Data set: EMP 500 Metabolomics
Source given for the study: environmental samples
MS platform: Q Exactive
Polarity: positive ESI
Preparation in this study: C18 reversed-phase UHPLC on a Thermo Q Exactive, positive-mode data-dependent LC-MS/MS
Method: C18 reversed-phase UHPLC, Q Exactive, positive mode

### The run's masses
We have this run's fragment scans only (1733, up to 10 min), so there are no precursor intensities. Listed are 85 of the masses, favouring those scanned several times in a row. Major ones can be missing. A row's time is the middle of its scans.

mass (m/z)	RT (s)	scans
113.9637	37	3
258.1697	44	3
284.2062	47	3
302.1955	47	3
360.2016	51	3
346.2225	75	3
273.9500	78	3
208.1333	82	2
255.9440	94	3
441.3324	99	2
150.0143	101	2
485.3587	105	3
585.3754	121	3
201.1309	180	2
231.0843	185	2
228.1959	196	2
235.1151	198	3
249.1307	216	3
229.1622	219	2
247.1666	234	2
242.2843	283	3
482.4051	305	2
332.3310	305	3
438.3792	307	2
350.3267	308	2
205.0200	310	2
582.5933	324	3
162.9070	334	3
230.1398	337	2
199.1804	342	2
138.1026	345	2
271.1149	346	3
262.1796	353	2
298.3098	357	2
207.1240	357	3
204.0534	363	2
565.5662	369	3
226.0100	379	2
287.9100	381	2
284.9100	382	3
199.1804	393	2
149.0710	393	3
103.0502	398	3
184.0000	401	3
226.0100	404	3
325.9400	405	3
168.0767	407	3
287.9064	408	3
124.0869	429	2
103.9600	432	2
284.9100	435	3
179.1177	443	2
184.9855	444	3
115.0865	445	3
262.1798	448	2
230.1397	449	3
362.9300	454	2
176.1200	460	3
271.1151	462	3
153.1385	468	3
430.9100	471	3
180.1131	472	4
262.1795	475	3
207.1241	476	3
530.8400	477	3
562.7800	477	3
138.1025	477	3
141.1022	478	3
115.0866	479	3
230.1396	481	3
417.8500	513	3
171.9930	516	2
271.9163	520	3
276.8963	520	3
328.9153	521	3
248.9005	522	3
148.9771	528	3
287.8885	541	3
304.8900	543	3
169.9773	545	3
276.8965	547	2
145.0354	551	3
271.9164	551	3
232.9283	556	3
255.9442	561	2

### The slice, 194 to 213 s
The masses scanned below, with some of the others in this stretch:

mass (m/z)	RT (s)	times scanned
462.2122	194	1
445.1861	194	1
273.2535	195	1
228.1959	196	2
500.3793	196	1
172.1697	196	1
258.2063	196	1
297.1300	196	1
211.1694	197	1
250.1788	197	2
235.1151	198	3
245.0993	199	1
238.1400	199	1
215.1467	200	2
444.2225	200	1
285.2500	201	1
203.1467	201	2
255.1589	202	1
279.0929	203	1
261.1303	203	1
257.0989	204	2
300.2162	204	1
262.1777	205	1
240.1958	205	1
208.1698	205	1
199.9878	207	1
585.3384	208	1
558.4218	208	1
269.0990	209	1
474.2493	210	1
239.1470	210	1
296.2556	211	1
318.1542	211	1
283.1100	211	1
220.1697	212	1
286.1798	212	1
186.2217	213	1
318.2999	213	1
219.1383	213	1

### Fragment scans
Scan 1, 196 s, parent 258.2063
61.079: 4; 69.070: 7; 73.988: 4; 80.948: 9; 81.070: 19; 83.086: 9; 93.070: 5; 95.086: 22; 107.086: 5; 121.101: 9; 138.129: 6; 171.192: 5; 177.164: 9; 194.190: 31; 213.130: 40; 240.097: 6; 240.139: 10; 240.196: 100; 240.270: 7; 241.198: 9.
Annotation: Likely formula C14H27NO3 ([M+H]+, ion C14H28NO3+).
Peak assignments:
240.196 = C14H26NO2+
194.190 = C13H24N+
177.164 = C13H21+
138.129 = C9H16N+
121.101 = C9H13+
107.086 = C8H11+
95.086 = C7H11+
93.070 = C7H9+
83.086 = C6H11+
81.070 = C6H9+
73.988 = CNO3+
69.070 = C5H9+
Possible structures for C14H27NO3 [M+H]+ (probability):
16% 14-amino-14-oxotetradecanoic acid, NC(=O)CCCCCCCCCCCCC(=O)O (in silico)
84% none of these

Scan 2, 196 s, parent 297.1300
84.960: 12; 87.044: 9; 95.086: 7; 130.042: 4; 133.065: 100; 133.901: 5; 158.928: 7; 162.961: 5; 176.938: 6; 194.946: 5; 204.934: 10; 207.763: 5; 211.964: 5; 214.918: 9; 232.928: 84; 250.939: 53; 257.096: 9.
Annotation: Low-mass fragments fit 95.086 C7H11+, 87.044 C4H7O2+.

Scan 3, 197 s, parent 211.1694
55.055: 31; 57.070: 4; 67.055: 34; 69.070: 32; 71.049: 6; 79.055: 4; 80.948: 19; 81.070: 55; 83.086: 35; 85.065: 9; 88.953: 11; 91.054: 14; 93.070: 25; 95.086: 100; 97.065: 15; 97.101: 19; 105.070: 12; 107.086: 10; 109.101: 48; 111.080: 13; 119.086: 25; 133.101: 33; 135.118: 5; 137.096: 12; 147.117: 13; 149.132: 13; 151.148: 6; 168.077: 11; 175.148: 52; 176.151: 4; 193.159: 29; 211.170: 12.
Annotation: Composition C13H23O2+; not identified further.
Peak assignments:
211.170 = C13H23O2+ (precursor)
193.159 = C13H21O+
175.148 = C13H19+
151.148 = C11H19+
149.132 = C11H17+
147.117 = C11H15+
137.096 = C9H13O+
135.118 = C10H15+
133.101 = C10H13+
111.080 = C7H11O+
109.101 = C8H13+
107.086 = C8H11+
105.070 = C8H9+
97.101 = C7H13+
97.065 = C6H9O+
95.086 = C7H11+
93.070 = C7H9+
91.054 = C7H7+
85.065 = C5H9O+
83.086 = C6H11+
81.070 = C6H9+
79.055 = C6H7+
71.049 = C4H7O+
69.070 = C5H9+
67.055 = C5H7+
57.070 = C4H9+
55.055 = C4H7+

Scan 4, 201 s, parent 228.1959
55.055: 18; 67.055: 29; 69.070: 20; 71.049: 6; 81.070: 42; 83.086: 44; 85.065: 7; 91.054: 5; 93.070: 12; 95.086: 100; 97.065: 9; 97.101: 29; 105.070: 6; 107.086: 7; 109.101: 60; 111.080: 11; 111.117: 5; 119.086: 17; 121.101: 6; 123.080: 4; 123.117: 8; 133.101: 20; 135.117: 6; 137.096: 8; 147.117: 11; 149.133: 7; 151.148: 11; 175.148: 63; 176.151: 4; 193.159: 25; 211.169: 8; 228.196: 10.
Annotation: Composition C13H26NO2+; not identified further. Likely class: Fatty Acyls.
Peak assignments:
228.196 = C13H26NO2+ (precursor)
211.169 = C13H23O2+
193.159 = C13H21O+
175.148 = C13H19+
151.148 = C11H19+
149.133 = C11H17+
147.117 = C11H15+
135.117 = C10H15+
133.101 = C10H13+
123.117 = C9H15+
123.080 = C8H11O+
121.101 = C9H13+
119.086 = C9H11+
111.117 = C8H15+
111.080 = C7H11O+
109.101 = C8H13+
107.086 = C8H11+
105.070 = C8H9+
97.101 = C7H13+
97.065 = C6H9O+
95.086 = C7H11+
93.070 = C7H9+
91.054 = C7H7+
85.065 = C5H9O+
83.086 = C6H11+
81.070 = C6H9+
71.049 = C4H7O+
69.070 = C5H9+
67.055 = C5H7+
55.055 = C4H7+

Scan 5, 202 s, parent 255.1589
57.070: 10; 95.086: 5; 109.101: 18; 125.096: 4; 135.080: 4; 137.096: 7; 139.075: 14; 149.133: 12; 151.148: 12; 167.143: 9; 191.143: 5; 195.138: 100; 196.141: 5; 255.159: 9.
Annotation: Likely formula C14H22O4 ([M+H]+, ion C14H23O4+).
Peak assignments:
255.159 = C14H23O4+ (precursor)
195.138 = C12H19O2+
191.143 = C13H19O+
167.143 = C11H19O+
151.148 = C11H19+
149.133 = C11H17+
139.075 = C8H11O2+
137.096 = C9H13O+
135.080 = C9H11O+
125.096 = C8H13O+
109.101 = C8H13+
95.086 = C7H11+
57.070 = C4H9+

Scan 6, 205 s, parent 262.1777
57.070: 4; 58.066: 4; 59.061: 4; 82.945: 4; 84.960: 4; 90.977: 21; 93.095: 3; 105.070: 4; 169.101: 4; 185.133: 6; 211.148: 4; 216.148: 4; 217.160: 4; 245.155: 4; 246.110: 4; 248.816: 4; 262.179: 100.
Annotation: Composition C14H25NNaO2+; not identified further. Another ion of the same compound would help confirm this.

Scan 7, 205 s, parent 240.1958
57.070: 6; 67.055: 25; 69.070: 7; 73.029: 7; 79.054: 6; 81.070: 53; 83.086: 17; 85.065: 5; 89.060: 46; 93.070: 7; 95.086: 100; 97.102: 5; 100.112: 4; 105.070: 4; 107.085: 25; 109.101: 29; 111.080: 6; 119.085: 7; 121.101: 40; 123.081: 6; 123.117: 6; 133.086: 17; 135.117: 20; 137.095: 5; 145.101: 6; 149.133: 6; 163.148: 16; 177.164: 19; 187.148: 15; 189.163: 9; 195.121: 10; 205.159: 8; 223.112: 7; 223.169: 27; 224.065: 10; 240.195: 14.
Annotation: Composition C14H26NO2+; not identified further.
Peak assignments:
240.195 = C14H26NO2+ (precursor)
223.169 = C14H23O2+
205.159 = C14H21O+
187.148 = C14H19+
177.164 = C13H21+
163.148 = C12H19+
149.133 = C11H17+
145.101 = C11H13+
137.095 = C9H13O+
135.117 = C10H15+
123.117 = C9H15+
123.081 = C8H11O+
121.101 = C9H13+
119.085 = C9H11+
111.080 = C7H11O+
109.101 = C8H13+
107.085 = C8H11+
105.070 = C8H9+
100.112 = C6H14N+
97.102 = C7H13+
95.086 = C7H11+
93.070 = C7H9+
85.065 = C5H9O+
83.086 = C6H11+
81.070 = C6H9+
79.054 = C6H7+
73.029 = C3H5O2+
69.070 = C5H9+
67.055 = C5H7+
57.070 = C4H9+

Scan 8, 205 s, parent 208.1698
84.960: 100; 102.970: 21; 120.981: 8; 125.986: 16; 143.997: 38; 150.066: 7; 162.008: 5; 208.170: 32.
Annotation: Ion formula probably C13H22NO+. Another ion of the same compound would help confirm this. Some main peaks are unassigned, so the spectrum may be mixed.

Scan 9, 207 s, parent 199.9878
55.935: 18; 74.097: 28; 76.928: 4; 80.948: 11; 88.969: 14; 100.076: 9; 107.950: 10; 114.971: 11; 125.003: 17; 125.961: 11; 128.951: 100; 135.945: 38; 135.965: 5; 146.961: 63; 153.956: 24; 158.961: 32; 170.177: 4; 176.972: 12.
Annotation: Likely inorganic or metal-containing ion.

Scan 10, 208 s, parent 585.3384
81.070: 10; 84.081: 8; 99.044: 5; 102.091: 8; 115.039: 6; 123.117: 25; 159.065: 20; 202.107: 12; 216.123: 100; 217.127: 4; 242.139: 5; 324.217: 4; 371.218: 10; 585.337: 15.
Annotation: Ion formula probably C29H49N2O10+.
Peak assignments:
585.337 = C29H49N2O10+ (precursor)
371.218 = C18H31N2O6+
324.217 = C18H30NO4+
242.139 = C12H20NO4+
216.123 = C10H18NO4+
202.107 = C9H16NO4+
159.065 = C7H11O4+
123.117 = C9H15+
115.039 = C5H7O3+
102.091 = C5H12NO+
99.044 = C5H7O2+
84.081 = C5H10N+
81.070 = C6H9+

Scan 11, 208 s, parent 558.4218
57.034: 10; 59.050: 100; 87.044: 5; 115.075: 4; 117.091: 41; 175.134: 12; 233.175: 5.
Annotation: [M+NH4]+ of C27H56O10: PPG (9), CC(O)COC(C)COC(C)COC(C)COC(C)COC(C)COC(C)COC(C)COC(C)CO. Likely class: Organooxygen compounds.
Peak assignments:
233.175 = C12H25O4+
175.134 = C9H19O3+
117.091 = C6H13O2+
115.075 = C6H11O2+
87.044 = C4H7O2+
59.050 = C3H7O+
57.034 = C3H5O+
Possible structures for C27H56O10 [M+NH4]+ (probability):
97% PPG (9), CC(O)COC(C)COC(C)COC(C)COC(C)COC(C)COC(C)COC(C)COC(C)CO
3% none of these

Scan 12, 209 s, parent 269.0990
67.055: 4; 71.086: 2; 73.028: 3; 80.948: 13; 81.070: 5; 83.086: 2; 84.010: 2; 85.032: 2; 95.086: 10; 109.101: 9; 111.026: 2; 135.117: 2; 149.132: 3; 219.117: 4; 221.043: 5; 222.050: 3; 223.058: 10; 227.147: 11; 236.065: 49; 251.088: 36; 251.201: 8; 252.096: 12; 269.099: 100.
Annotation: Ranked ion formulas (unconfirmed): C17H17OS+, score 0.69; C11H18NaO6+, score 0.12. Assuming C17H17OS+: peaks explained: 251.088 C17H15S+, 223.058 C15H11S+, 221.043 C15H9S+, 219.117 C17H15+, 111.026 C6H7S+, 95.086 C7H11+, 83.086 C6H11+, 81.070 C6H9+, 71.086 C5H11+, 67.055 C5H7+. Neutral losses: H2O to 251.088, C2H6O to 223.058.

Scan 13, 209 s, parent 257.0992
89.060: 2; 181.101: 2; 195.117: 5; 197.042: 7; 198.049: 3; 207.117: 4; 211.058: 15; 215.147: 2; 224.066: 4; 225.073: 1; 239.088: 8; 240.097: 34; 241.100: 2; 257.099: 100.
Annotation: Composition C14H18NaOS+; not identified further. Another ion of the same compound would help confirm this.

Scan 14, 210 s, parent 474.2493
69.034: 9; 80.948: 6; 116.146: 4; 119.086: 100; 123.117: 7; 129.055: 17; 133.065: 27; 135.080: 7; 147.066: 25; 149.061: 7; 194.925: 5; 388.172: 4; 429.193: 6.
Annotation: Ranked ion formulas (unconfirmed): C26H36NO7+, score 0.49. Low-mass fragments fit 123.117 C9H15+, 119.086 C9H11+.

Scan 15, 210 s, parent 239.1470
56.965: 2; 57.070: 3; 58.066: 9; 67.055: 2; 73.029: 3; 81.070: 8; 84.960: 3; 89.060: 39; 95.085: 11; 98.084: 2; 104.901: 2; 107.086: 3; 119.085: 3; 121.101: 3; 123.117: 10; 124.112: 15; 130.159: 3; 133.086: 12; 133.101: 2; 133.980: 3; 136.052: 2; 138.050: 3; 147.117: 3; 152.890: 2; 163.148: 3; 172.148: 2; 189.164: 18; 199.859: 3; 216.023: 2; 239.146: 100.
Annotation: Composition C14H23OS+; not identified further. This scan alone may not settle the call.

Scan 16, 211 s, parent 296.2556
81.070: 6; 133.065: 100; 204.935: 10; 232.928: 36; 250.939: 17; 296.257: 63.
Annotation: Composition C16H35NNaO2+; not identified further. Another ion of the same compound would help confirm this.

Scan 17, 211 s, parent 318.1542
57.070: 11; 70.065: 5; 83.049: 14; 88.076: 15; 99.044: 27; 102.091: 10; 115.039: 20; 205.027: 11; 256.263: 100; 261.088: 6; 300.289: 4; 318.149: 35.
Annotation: Ion formula probably C14H24NO7+.

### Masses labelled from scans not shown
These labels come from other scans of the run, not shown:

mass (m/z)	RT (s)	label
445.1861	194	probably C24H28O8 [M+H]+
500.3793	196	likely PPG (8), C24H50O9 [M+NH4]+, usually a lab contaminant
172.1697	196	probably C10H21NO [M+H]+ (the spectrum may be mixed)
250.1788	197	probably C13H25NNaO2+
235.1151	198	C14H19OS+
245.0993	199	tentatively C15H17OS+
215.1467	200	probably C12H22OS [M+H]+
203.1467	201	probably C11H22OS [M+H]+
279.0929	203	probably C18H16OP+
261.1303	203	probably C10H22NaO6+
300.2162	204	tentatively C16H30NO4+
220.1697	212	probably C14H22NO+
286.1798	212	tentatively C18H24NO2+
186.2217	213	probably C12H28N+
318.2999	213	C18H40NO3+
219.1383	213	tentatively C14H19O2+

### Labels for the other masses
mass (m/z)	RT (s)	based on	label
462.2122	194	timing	probably [M+NH4]+ of the molecule that gives 445.1861 (C24H28O8)
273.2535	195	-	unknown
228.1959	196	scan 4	C13H26NO2+
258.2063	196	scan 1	probably C14H27NO3 [M+H]+
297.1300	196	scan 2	unknown
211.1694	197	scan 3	C13H23O2+
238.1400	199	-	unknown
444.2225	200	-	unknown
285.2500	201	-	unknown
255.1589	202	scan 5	probably C14H22O4 [M+H]+
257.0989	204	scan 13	probably C14H18NaOS+
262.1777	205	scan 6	probably C14H25NNaO2+
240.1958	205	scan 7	C14H26NO2+
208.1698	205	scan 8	tentatively C13H22NO+ (the spectrum may be mixed)
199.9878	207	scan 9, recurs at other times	probably an inorganic or metal-containing ion (perhaps background, or a peak's tail)
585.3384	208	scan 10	tentatively C29H49N2O10+
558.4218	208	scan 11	PPG (9), C27H56O10 [M+NH4]+, usually a lab contaminant
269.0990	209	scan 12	unknown
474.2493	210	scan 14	unknown
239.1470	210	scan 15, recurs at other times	probably C14H23OS+ (perhaps background, or a peak's tail)
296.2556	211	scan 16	probably C16H35NNaO2+
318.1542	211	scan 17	tentatively C14H24NO7+
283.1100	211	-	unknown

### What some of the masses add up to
- At 194 s, 2 masses probably come from one molecule, C24H28O8: 445.1861 [M+H]+ and 462.2122 [M+NH4]+.